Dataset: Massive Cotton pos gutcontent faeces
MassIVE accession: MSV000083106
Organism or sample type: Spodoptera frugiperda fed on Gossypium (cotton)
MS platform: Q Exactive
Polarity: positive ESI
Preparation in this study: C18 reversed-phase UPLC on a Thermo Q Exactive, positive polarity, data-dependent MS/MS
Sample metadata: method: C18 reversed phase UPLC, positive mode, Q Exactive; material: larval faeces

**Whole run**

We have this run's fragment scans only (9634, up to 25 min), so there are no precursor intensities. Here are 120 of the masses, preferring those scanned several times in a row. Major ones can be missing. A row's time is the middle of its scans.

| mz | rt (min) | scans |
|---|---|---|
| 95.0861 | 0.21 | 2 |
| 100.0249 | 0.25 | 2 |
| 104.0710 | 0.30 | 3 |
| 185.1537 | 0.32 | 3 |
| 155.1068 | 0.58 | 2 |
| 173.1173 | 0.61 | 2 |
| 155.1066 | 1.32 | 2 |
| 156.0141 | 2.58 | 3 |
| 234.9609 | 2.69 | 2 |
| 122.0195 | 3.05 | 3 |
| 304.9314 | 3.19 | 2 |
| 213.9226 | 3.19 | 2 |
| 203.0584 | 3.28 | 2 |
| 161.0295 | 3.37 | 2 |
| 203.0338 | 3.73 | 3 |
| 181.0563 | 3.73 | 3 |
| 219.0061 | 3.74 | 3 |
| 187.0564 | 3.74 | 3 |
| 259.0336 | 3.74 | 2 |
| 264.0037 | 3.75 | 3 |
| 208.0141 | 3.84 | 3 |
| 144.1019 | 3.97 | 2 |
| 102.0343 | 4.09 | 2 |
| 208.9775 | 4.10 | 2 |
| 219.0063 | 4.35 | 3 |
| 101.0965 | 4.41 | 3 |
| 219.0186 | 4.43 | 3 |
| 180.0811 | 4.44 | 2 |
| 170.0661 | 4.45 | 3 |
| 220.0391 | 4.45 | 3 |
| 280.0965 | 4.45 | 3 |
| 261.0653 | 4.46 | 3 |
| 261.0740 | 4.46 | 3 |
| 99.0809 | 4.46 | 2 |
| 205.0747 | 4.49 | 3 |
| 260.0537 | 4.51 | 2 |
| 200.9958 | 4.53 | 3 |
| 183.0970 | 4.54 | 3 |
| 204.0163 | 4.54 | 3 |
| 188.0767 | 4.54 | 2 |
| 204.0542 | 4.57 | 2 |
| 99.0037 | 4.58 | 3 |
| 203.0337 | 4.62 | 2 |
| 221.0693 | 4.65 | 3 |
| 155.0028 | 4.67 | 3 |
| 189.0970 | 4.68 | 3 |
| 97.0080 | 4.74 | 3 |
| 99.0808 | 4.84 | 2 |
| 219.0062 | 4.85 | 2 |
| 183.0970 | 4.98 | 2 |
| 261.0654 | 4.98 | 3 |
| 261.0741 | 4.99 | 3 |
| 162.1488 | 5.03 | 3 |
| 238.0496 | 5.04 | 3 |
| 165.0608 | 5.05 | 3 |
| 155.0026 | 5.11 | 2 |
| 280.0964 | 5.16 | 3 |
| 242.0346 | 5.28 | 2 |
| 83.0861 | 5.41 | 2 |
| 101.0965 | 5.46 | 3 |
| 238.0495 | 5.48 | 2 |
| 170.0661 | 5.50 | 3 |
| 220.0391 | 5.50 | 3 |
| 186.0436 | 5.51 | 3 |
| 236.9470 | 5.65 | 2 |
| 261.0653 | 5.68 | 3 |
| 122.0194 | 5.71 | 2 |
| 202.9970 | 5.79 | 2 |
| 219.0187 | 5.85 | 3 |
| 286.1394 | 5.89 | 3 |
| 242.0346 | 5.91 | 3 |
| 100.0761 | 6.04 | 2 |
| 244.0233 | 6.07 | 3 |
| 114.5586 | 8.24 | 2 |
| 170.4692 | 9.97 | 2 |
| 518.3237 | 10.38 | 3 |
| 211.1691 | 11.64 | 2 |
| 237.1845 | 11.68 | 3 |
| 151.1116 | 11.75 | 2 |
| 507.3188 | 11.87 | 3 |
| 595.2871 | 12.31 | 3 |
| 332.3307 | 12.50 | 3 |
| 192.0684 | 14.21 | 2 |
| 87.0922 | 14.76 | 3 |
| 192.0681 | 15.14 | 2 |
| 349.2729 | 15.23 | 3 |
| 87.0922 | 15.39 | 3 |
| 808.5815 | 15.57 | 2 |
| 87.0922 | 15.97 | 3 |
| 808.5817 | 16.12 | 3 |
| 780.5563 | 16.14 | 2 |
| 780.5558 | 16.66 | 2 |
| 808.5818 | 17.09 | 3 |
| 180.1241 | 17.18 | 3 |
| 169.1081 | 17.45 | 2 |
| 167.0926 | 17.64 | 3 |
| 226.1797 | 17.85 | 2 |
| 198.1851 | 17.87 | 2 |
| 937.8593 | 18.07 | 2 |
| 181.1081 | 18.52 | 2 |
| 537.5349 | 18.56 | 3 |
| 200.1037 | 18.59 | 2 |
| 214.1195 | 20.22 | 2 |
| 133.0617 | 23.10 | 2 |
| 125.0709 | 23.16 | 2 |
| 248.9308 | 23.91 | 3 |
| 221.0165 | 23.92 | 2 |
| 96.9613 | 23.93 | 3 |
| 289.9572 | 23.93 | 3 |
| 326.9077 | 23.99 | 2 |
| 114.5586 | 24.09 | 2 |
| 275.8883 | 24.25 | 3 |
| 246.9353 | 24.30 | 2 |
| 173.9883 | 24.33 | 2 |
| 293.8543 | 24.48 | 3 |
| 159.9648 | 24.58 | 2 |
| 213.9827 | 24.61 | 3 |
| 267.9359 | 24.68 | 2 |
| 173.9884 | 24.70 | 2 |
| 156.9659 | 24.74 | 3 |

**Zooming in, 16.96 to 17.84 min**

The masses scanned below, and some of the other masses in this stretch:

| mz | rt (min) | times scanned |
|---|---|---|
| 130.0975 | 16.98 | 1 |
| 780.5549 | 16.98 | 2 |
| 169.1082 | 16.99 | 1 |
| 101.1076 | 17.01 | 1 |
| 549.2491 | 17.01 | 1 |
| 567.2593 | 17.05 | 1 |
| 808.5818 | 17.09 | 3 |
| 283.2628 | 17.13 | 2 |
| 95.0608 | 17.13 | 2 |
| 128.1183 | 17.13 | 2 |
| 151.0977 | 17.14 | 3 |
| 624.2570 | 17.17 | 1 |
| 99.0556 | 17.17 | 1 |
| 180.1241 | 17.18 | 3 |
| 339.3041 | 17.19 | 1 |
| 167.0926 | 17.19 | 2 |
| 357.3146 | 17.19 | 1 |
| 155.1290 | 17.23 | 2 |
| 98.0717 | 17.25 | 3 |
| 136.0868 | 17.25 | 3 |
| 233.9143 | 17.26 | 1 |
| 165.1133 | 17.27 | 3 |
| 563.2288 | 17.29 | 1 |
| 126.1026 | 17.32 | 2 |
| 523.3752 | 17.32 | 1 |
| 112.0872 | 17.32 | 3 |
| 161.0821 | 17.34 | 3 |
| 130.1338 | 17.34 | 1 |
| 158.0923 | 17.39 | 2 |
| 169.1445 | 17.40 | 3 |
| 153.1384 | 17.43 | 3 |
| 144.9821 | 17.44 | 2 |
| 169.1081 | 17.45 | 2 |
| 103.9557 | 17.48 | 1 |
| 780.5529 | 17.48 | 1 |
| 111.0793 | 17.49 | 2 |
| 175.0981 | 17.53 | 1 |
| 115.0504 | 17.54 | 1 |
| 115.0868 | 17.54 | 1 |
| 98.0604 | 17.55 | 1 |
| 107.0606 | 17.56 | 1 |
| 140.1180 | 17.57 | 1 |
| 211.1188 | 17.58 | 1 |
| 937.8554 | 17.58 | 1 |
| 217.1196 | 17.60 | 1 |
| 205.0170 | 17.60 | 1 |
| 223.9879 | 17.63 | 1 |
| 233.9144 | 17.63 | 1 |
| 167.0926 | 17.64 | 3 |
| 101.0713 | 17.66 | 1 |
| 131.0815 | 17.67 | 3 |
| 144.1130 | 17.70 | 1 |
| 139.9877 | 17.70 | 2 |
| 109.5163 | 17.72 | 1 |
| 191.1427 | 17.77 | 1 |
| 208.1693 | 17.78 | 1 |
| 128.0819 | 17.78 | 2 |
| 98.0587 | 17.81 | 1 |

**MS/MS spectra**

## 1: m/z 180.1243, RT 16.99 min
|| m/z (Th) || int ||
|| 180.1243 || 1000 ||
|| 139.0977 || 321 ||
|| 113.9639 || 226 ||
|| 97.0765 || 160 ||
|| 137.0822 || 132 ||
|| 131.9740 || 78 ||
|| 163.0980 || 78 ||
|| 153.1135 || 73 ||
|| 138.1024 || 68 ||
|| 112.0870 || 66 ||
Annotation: The ion is C8H14N5+.
Assigned peaks:
- 97.0765: C5H9N2+ (C3H5N3 lost)
- 112.0870: C5H10N3+ (C3H4N2 lost)
- 137.0822: C6H9N4+ (C2H5N lost)
- 138.1024: C7H12N3+ (CH2N2 lost)
- 139.0977: C6H11N4+ (C2H3N lost)
- 153.1135: C7H13N4+ (HCN lost)
- 163.0980: C8H11N4+ (NH3 lost)
- 180.1243: precursor

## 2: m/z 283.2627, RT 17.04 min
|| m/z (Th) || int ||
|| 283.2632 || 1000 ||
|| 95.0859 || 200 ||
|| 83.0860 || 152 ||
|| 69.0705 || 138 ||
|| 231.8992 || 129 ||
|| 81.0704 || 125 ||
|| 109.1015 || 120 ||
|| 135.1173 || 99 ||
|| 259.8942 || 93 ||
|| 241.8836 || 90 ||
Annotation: The ion is C18H35O2+.
Assigned peaks:
- 69.0705: C5H9+
- 81.0704: C6H9+
- 83.0860: C6H11+
- 95.0859: C7H11+ (C11H24O2 lost)
- 109.1015: C8H13+ (C10H22O2 lost)
- 135.1173: C10H15+
- 283.2632: precursor

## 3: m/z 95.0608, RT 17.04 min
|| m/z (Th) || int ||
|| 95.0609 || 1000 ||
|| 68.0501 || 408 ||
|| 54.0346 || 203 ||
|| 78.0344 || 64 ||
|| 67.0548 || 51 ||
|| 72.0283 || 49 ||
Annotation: The ion is C5H7N2+.
Assigned peaks:
- 54.0346: C3H4N+ (C2H3N lost)
- 68.0501: C4H6N+ (HCN lost)
- 78.0344: C5H4N+ (NH3 lost)
- 95.0609: precursor

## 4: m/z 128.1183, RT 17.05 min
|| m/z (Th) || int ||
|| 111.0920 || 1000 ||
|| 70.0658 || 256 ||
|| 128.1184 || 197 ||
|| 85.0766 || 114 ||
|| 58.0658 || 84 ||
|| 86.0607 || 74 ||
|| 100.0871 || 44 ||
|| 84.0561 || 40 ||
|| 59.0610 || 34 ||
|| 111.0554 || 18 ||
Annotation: The ion is C6H14N3+.
Assigned peaks:
- 58.0658: C3H8N+ (C3H6N2 lost)
- 70.0658: C4H8N+ (C2H6N2 lost)
- 85.0766: C4H9N2+ (C2H5N lost)
- 100.0871: C4H10N3+ (C2H4 lost)
- 111.0920: C6H11N2+ (NH3 lost)
- 128.1184: precursor
Possible structures for C6H13N3 [M+H]+ (probability):
- (2-methyl-1,4,5,6-tetrahydropyrimidin-6-yl)methanamine, CC1=NCCC(CN)N1 12%
- 3-(3-aminopropylamino)propanenitrile, N#CCCNCCCN 6%
- not listed 82%

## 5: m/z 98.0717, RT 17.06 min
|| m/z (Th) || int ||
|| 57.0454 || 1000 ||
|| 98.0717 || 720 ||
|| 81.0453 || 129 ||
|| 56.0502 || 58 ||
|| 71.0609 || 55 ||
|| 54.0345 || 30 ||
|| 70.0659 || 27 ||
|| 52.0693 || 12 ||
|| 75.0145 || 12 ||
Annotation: The ion is C4H8N3+.
Assigned peaks:
- 56.0502: C3H6N+ (CH2N2 lost)
- 57.0454: C2H5N2+ (C2H3N lost)
- 71.0609: C3H7N2+ (HCN lost)
- 81.0453: C4H5N2+ (NH3 lost)
- 98.0717: precursor

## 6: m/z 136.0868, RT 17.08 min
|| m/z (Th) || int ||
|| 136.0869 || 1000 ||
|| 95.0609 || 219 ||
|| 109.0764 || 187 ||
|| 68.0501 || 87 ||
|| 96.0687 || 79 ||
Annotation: The ion is C7H10N3+.
Assigned peaks:
- 68.0501: C4H6N+ (C3H4N2 lost)
- 95.0609: C5H7N2+ (C2H3N lost)
- 109.0764: C6H9N2+ (HCN lost)
- 136.0869: precursor

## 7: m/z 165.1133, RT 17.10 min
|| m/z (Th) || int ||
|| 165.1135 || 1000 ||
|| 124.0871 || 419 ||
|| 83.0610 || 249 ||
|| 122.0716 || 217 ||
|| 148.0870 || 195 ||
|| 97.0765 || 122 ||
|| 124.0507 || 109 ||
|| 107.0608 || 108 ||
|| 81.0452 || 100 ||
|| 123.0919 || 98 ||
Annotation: The ion is C8H13N4+.
Assigned peaks:
- 81.0452: C4H5N2+ (C4H8N2 lost)
- 83.0610: C4H7N2+ (C4H6N2 lost)
- 97.0765: C5H9N2+ (C3H4N2 lost)
- 107.0608: C6H7N2+ (C2H6N2 lost)
- 122.0716: C6H8N3+ (C2H5N lost)
- 123.0919: C7H11N2+ (CH2N2 lost)
- 124.0871: C6H10N3+ (C2H3N lost)
- 148.0870: C8H10N3+ (NH3 lost)
- 165.1135: precursor

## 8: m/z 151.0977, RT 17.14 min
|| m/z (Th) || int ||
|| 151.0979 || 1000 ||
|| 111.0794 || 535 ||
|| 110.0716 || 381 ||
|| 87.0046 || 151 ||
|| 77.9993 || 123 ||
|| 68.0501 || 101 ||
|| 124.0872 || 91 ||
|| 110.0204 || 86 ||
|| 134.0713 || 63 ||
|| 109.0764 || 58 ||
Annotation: The ion is C7H11N4+.
Assigned peaks:
- 68.0501: C4H6N+ (C3H5N3 lost)
- 109.0764: C6H9N2+ (CH2N2 lost)
- 110.0716: C5H8N3+ (C2H3N lost)
- 124.0872: C6H10N3+ (HCN lost)
- 134.0713: C7H8N3+ (NH3 lost)
- 151.0979: precursor

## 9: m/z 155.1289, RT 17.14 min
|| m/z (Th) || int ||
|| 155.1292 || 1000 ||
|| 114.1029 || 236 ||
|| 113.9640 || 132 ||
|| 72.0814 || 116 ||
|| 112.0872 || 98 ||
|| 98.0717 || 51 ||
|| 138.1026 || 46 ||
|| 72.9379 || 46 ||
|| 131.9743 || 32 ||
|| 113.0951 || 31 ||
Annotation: The ion is C7H15N4+.
Assigned peaks:
- 72.0814: C4H10N+ (C3H5N3 lost)
- 98.0717: C4H8N3+ (C3H7N lost)
- 112.0872: C5H10N3+ (C2H5N lost)
- 114.1029: C5H12N3+ (C2H3N lost)
- 138.1026: C7H12N3+ (NH3 lost)
- 155.1292: precursor

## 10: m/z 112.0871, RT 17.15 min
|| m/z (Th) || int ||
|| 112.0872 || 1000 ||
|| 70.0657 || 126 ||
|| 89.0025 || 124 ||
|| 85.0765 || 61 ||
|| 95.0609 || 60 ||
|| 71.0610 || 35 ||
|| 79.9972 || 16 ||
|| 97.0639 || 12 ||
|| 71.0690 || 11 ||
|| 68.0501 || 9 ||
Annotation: C5H10N3+; most likely C5H9N3 as [M+H]+. No structure assigned.
Assigned peaks:
- 68.0501: C4H6N+ (CH4N2 lost)
- 70.0657: C4H8N+ (CH2N2 lost)
- 71.0610: C3H7N2+ (C2H3N lost)
- 85.0765: C4H9N2+ (HCN lost)
- 95.0609: C5H7N2+ (NH3 lost)
- 112.0872: precursor
Possible structures for C5H9N3 [M+H]+ (probability):
- 4,5-dimethyl-1H-imidazol-2-amine, Cc1nc(N)[nH]c1C 15%
- 3,5-dimethyl-4H-imidazol-2-imine, CC1=NC(=N)N(C)C1 5%
- 4-methyl-1,4-dihydropyrimidin-2-amine, CC1C=CNC(N)=N1 4%
- not listed 76%

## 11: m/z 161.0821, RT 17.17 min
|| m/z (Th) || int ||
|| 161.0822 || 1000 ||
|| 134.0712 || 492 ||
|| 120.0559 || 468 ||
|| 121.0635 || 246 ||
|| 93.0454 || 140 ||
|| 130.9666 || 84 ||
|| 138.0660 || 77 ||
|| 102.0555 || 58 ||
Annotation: The ion is C8H9N4+.
Assigned peaks:
- 93.0454: C5H5N2+ (C3H4N2 lost)
- 120.0559: C6H6N3+ (C2H3N lost)
- 121.0635: C6H7N3+•
- 134.0712: C7H8N3+ (HCN lost)
- 161.0822: precursor

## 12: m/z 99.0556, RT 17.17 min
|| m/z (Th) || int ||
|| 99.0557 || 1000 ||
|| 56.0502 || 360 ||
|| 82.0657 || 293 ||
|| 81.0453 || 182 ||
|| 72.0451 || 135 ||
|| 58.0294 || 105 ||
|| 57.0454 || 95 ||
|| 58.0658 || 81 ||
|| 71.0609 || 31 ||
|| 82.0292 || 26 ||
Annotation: C4H7N2O+; most likely C4H6N2O as [M+H]+. No structure assigned.
Assigned peaks:
- 56.0502: C3H6N+ (HNCO lost)
- 57.0454: C2H5N2+ (C2H2O lost)
- 58.0294: C2H4NO+ (C2H3N lost)
- 71.0609: C3H7N2+ (CO lost)
- 72.0451: C3H6NO+ (HCN lost)
- 81.0453: C4H5N2+ (H2O lost)
- 82.0292: C4H4NO+ (NH3 lost)
- 99.0557: precursor

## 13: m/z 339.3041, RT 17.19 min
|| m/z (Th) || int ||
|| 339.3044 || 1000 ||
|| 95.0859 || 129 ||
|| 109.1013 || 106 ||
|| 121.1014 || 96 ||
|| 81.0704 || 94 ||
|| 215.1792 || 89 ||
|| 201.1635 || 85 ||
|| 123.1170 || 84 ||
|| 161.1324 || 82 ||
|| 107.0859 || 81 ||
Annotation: Tentative composition C25H39+.
Assigned peaks:
- 81.0704: C6H9+
- 95.0859: C7H11+
- 107.0859: C8H11+
- 109.1013: C8H13+
- 121.1014: C9H13+
- 123.1170: C9H15+
- 161.1324: C12H17+ (C13H22 lost)
- 201.1635: C15H21+ (C10H18 lost)
- 215.1792: C16H23+ (C9H16 lost)
- 339.3044: precursor
Possible structures for C25H42O2 [M+H-2H2O]+ (probability):
- CC(=CCCC(C)C1CCC2(C)CC3(O)C(C)CCC3C(C)=CCC12)CO 11%
- CC(=CCCC(C)C1(O)CCC(C)=CCC=C(C)CCC=C(C)CC1)CO 4%
- not listed 85%

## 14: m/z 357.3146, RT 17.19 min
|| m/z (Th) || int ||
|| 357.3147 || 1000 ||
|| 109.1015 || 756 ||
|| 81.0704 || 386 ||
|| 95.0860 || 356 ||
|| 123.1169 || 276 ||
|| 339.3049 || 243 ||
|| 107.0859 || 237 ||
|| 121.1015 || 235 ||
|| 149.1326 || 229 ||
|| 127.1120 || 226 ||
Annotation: The ion is C25H41O+.
Assigned peaks:
- 81.0704: C6H9+
- 95.0860: C7H11+
- 107.0859: C8H11+
- 109.1015: C8H13+
- 121.1015: C9H13+
- 123.1169: C9H15+
- 127.1120: C8H15O+
- 149.1326: C11H17+
- 339.3049: C25H39+ (H2O lost)
- 357.3147: precursor

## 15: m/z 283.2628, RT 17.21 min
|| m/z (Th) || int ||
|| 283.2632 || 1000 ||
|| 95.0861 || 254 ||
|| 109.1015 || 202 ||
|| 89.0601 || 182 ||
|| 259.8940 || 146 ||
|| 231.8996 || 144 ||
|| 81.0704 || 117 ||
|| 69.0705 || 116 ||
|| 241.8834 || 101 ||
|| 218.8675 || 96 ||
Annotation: The ion is C18H35O2+.
Assigned peaks:
- 69.0705: C5H9+
- 81.0704: C6H9+
- 95.0861: C7H11+ (C11H24O2 lost)
- 109.1015: C8H13+ (C10H22O2 lost)
- 283.2632: precursor

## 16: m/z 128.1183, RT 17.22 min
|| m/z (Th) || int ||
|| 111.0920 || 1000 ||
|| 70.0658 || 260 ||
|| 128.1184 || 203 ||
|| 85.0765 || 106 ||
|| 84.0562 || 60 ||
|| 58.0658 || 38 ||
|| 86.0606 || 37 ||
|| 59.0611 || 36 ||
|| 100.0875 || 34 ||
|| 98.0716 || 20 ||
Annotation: The ion is C6H14N3+.
Assigned peaks:
- 70.0658: C4H8N+ (C2H6N2 lost)
- 84.0562: C3H6N3+ (C3H8 lost)
- 85.0765: C4H9N2+ (C2H5N lost)
- 111.0920: C6H11N2+ (NH3 lost)
- 128.1184: precursor

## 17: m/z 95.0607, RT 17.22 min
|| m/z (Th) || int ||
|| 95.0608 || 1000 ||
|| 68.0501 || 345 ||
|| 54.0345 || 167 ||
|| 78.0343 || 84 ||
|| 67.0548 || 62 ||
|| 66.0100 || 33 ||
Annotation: The ion is C5H7N2+. Likely class: Organonitrogen compounds.
Assigned peaks:
- 54.0345: C3H4N+ (C2H3N lost)
- 68.0501: C4H6N+ (HCN lost)
- 78.0343: C5H4N+ (NH3 lost)
- 95.0608: precursor

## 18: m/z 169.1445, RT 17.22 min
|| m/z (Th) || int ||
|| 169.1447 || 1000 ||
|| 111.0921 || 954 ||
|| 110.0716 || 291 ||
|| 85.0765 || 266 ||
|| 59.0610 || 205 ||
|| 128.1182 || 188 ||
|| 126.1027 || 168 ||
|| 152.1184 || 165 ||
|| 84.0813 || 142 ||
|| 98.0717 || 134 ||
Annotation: The ion is C8H17N4+.
Assigned peaks:
- 59.0610: C2H7N2+ (C6H10N2 lost)
- 84.0813: C5H10N+ (C3H7N3 lost)
- 85.0765: C4H9N2+ (C4H8N2 lost)
- 98.0717: C4H8N3+ (C4H9N lost)
- 110.0716: C5H8N3+ (C3H9N lost)
- 111.0921: C6H11N2+ (C2H6N2 lost)
- 126.1027: C6H12N3+ (C2H5N lost)
- 128.1182: C6H14N3+ (C2H3N lost)
- 152.1184: C8H14N3+ (NH3 lost)
- 169.1447: precursor

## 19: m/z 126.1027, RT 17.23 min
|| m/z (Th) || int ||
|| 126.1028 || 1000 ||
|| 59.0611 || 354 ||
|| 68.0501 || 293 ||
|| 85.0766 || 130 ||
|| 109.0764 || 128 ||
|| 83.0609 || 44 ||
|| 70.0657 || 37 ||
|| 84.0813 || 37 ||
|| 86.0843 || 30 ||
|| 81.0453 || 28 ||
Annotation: The ion is C6H12N3+.
Assigned peaks:
- 59.0611: C2H7N2+ (C4H5N lost)
- 68.0501: C4H6N+ (C2H6N2 lost)
- 70.0657: C4H8N+ (C2H4N2 lost)
- 81.0453: C4H5N2+ (C2H7N lost)
- 83.0609: C4H7N2+ (C2H5N lost)
- 84.0813: C5H10N+ (CH2N2 lost)
- 85.0766: C4H9N2+ (C2H3N lost)
- 109.0764: C6H9N2+ (NH3 lost)
- 126.1028: precursor

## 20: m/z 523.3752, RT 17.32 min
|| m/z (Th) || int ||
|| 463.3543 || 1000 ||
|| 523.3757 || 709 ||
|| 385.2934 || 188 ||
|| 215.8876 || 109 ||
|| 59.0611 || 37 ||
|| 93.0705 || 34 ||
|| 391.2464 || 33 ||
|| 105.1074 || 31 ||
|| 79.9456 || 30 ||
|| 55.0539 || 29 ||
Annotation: Tentative composition C32H52NaO4+.
Assigned peaks:
- 463.3543: C30H48NaO2+ (C2H4O2 lost)
- 523.3757: precursor

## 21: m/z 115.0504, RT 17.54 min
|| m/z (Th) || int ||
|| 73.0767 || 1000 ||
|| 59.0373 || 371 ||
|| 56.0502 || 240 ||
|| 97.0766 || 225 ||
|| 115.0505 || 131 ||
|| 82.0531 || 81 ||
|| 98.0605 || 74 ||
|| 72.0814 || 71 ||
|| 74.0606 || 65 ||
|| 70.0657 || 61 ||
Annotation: Tentative composition C4H7N2O2+. Much of the strong signal is not assigned to this ion.

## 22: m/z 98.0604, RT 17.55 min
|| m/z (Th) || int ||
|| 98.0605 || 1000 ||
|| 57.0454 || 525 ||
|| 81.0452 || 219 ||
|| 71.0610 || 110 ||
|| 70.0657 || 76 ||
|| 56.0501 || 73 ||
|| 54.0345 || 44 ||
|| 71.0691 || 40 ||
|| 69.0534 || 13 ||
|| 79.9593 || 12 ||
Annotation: Neutral losses: CO to 70.0657, C2H2O to 56.0501. Small ions: 70.0657 C4H8N+, 57.0454 C2H5N2+, 56.0501 C3H6N+, 54.0345 C3H4N+.

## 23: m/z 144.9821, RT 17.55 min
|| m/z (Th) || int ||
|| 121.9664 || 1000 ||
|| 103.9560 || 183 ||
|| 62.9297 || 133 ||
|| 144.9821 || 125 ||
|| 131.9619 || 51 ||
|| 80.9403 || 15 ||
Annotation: Likely inorganic or metal-containing ion.

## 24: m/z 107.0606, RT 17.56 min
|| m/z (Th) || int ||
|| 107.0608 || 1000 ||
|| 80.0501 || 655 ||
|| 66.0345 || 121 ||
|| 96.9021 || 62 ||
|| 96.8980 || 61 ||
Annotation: C6H7N2+; most likely C6H6N2 as [M+H]+. No structure assigned.
Assigned peaks:
- 66.0345: C4H4N+ (C2H3N lost)
- 80.0501: C5H6N+ (HCN lost)
- 107.0608: precursor
Possible structures for C6H6N2 [M+H]+ (probability):
- 2,8-diazabicyclo[3.2.1]octa-1,3,5(8)-triene, c1cc2nc(n1)CC2 21%
- not listed 79%

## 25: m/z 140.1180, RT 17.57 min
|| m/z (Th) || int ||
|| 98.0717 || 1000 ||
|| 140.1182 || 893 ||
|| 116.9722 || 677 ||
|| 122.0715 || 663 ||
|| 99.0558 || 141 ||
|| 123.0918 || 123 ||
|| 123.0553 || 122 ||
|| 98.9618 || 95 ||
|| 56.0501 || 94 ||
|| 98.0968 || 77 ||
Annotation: The ion is C7H14N3+.

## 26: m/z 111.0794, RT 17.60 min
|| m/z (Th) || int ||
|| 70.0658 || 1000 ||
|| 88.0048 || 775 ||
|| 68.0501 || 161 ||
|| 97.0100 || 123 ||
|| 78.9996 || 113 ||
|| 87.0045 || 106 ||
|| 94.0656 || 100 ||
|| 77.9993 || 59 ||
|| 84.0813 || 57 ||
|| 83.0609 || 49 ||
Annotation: Small ions: 70.0658 C4H8N+, 68.0501 C4H6N+. Often a marker: 70.0658 (proline immonium); isomers are possible.

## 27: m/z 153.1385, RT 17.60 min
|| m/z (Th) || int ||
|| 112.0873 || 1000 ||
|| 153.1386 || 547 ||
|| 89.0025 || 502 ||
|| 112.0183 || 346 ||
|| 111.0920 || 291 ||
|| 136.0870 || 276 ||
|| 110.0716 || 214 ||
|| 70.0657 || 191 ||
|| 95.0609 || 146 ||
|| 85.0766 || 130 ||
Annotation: The ion is C9H17N2+. This ion alone may not settle the call.

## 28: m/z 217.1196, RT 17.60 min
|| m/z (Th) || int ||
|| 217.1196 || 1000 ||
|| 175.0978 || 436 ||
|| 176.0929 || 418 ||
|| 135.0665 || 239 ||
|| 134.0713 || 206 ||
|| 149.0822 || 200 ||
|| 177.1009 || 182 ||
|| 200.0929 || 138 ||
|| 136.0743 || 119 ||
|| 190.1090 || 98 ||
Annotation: Tentative composition C10H13N6+.
Assigned peaks:
- 134.0713: C7H8N3+ (C3H5N3 lost)
- 135.0665: C6H7N4+ (C4H6N2 lost)
- 136.0743: C6H8N4+•
- 149.0822: C7H9N4+ (C3H4N2 lost)
- 175.0978: C9H11N4+ (CH2N2 lost)
- 176.0929: C8H10N5+ (C2H3N lost)
- 177.1009: C8H11N5+•
- 190.1090: C9H12N5+ (HCN lost)
- 200.0929: C10H10N5+ (NH3 lost)
- 217.1196: precursor

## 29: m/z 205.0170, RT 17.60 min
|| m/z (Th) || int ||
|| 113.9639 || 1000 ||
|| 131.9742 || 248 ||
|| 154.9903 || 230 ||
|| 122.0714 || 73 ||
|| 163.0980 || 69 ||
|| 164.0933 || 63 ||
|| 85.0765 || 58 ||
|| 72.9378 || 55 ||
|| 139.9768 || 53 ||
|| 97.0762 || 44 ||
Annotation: Likely inorganic or metal-containing ion.

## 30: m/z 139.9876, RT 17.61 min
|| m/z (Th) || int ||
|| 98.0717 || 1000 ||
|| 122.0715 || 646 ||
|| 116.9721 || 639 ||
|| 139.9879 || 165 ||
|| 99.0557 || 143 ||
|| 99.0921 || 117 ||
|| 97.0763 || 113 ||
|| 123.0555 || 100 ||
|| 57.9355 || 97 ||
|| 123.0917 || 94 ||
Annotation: Unassigned.

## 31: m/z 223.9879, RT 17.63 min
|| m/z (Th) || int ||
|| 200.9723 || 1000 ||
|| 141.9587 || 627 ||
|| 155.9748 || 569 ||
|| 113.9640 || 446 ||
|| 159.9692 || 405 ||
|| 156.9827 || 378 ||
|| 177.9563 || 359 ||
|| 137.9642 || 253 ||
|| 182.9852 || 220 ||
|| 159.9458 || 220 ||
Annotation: Likely inorganic or metal-containing ion.

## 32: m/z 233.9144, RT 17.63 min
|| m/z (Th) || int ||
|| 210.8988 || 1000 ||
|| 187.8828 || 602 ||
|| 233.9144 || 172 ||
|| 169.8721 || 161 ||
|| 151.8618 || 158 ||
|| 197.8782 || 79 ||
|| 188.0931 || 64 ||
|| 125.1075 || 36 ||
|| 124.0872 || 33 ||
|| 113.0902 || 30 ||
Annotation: Likely inorganic or metal-containing ion.

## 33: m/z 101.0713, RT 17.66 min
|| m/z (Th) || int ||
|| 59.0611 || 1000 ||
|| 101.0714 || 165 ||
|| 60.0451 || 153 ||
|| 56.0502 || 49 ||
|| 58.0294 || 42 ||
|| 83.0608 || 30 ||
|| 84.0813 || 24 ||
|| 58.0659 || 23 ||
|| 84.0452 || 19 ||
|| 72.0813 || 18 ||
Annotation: C4H9N2O+; most likely C4H8N2O as [M+H]+. No structure assigned.
Assigned peaks:
- 56.0502: C3H6N+ (CH3NO lost)
- 58.0294: C2H4NO+ (C2H5N lost)
- 59.0611: C2H7N2+ (C2H2O lost)
- 60.0451: C2H6NO+ (C2H3N lost)
- 101.0714: precursor

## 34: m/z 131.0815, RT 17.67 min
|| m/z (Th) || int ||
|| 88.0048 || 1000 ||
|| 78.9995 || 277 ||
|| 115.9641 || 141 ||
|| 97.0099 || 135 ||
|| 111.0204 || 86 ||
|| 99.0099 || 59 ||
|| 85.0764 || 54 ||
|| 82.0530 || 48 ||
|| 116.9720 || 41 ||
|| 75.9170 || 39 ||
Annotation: Tentative composition C5H11N2O2+. This ion alone may not settle the call. Much of the strong signal is not assigned to this ion.

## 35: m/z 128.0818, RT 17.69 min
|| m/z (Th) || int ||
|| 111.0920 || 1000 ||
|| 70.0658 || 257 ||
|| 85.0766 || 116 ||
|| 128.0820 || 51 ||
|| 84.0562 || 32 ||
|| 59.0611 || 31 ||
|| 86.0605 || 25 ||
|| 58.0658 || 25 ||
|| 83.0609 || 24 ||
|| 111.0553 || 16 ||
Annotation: Tentative composition C5H10N3O+. Much of the strong signal is not assigned to this ion.

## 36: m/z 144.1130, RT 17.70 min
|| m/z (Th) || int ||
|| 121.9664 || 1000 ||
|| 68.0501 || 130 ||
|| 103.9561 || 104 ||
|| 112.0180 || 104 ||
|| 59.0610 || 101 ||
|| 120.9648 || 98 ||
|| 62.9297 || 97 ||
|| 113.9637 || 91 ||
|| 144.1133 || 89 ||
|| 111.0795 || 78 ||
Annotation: The ion is C6H14N3O+. This ion alone may not settle the call. Much of the strong signal is not assigned to this ion.

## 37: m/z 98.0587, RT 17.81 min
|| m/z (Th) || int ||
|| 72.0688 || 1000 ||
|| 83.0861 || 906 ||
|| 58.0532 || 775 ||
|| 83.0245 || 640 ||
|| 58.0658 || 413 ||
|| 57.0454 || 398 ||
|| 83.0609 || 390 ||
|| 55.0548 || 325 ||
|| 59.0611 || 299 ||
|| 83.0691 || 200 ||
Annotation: Small ions: 58.0658 C3H8N+, 57.0454 C2H5N2+, 55.0548 C4H7+.

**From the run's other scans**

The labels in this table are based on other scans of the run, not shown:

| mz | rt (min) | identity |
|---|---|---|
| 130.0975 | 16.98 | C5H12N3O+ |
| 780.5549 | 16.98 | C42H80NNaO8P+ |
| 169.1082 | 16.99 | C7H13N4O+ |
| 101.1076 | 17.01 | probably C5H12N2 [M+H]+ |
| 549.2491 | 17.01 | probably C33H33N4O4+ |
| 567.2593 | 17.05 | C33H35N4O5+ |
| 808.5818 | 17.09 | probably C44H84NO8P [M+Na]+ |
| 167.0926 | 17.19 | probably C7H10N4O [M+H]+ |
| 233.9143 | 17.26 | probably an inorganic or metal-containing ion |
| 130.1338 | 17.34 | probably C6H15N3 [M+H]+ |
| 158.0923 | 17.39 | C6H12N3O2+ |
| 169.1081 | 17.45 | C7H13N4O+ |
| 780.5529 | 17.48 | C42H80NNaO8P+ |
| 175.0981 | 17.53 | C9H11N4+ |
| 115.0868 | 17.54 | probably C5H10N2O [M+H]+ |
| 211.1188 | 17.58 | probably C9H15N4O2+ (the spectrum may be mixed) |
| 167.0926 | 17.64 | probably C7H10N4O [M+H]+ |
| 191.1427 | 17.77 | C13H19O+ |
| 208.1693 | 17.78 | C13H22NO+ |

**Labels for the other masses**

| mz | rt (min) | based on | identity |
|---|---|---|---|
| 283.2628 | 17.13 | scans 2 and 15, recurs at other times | C18H35O2+ (perhaps background, or a peak's tail) |
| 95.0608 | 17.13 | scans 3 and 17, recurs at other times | C5H7N2+ (perhaps background, or a peak's tail) |
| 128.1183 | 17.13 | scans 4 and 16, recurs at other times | C6H14N3+ (perhaps background, or a peak's tail) |
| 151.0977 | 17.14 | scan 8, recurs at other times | C7H11N4+ (perhaps background, or a peak's tail) |
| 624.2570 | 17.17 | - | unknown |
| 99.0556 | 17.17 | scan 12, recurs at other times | probably C4H6N2O [M+H]+ (perhaps background, or a peak's tail) |
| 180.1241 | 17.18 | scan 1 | C8H14N5+ |
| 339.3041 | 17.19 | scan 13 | tentatively C25H39+ |
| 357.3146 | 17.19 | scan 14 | C25H41O+ |
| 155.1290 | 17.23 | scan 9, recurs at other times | C7H15N4+ (perhaps background, or a peak's tail) |
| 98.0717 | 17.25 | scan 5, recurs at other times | C4H8N3+ (perhaps background, or a peak's tail) |
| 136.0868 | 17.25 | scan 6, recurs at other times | C7H10N3+ (perhaps background, or a peak's tail) |
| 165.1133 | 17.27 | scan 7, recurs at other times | C8H13N4+ (perhaps background, or a peak's tail) |
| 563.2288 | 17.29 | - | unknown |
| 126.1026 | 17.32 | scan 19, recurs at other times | C6H12N3+ (perhaps background, or a peak's tail) |
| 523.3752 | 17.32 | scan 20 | tentatively C32H52NaO4+ |
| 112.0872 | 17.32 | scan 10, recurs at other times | probably C5H9N3 [M+H]+ (perhaps background, or a peak's tail) |
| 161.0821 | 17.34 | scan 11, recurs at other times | C8H9N4+ (perhaps background, or a peak's tail) |
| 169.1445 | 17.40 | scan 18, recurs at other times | C8H17N4+ (perhaps background, or a peak's tail) |
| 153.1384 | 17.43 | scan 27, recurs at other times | probably C9H17N2+ (perhaps background, or a peak's tail) |
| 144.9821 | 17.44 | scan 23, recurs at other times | probably an inorganic or metal-containing ion (perhaps background, or a peak's tail) |
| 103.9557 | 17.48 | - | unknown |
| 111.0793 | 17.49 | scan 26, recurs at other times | unknown (perhaps background, or a peak's tail) |
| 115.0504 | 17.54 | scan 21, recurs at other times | tentatively C4H7N2O2+ (the spectrum may be mixed) (perhaps background, or a peak's tail) |
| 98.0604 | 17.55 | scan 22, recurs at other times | unknown (perhaps background, or a peak's tail) |
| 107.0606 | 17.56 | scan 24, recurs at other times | probably C6H6N2 [M+H]+ (perhaps background, or a peak's tail) |
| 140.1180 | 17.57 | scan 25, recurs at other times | probably C7H14N3+ (perhaps background, or a peak's tail) |
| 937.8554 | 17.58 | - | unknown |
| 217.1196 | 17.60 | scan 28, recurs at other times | tentatively C10H13N6+ (perhaps background, or a peak's tail) |
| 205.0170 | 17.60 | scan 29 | probably an inorganic or metal-containing ion |
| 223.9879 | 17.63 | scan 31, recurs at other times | probably an inorganic or metal-containing ion (perhaps background, or a peak's tail) |
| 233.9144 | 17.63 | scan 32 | probably an inorganic or metal-containing ion |
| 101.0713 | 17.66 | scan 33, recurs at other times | probably C4H8N2O [M+H]+ (perhaps background, or a peak's tail) |
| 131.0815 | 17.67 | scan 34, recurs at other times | tentatively C5H11N2O2+ (the spectrum may be mixed) (perhaps background, or a peak's tail) |
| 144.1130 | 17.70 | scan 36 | probably C6H14N3O+ (the spectrum may be mixed) |
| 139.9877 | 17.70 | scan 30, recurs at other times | unknown (perhaps background, or a peak's tail) |
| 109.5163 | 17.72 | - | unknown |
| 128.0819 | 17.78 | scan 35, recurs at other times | tentatively C5H10N3O+ (the spectrum may be mixed) (perhaps background, or a peak's tail) |
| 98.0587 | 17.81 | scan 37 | unknown |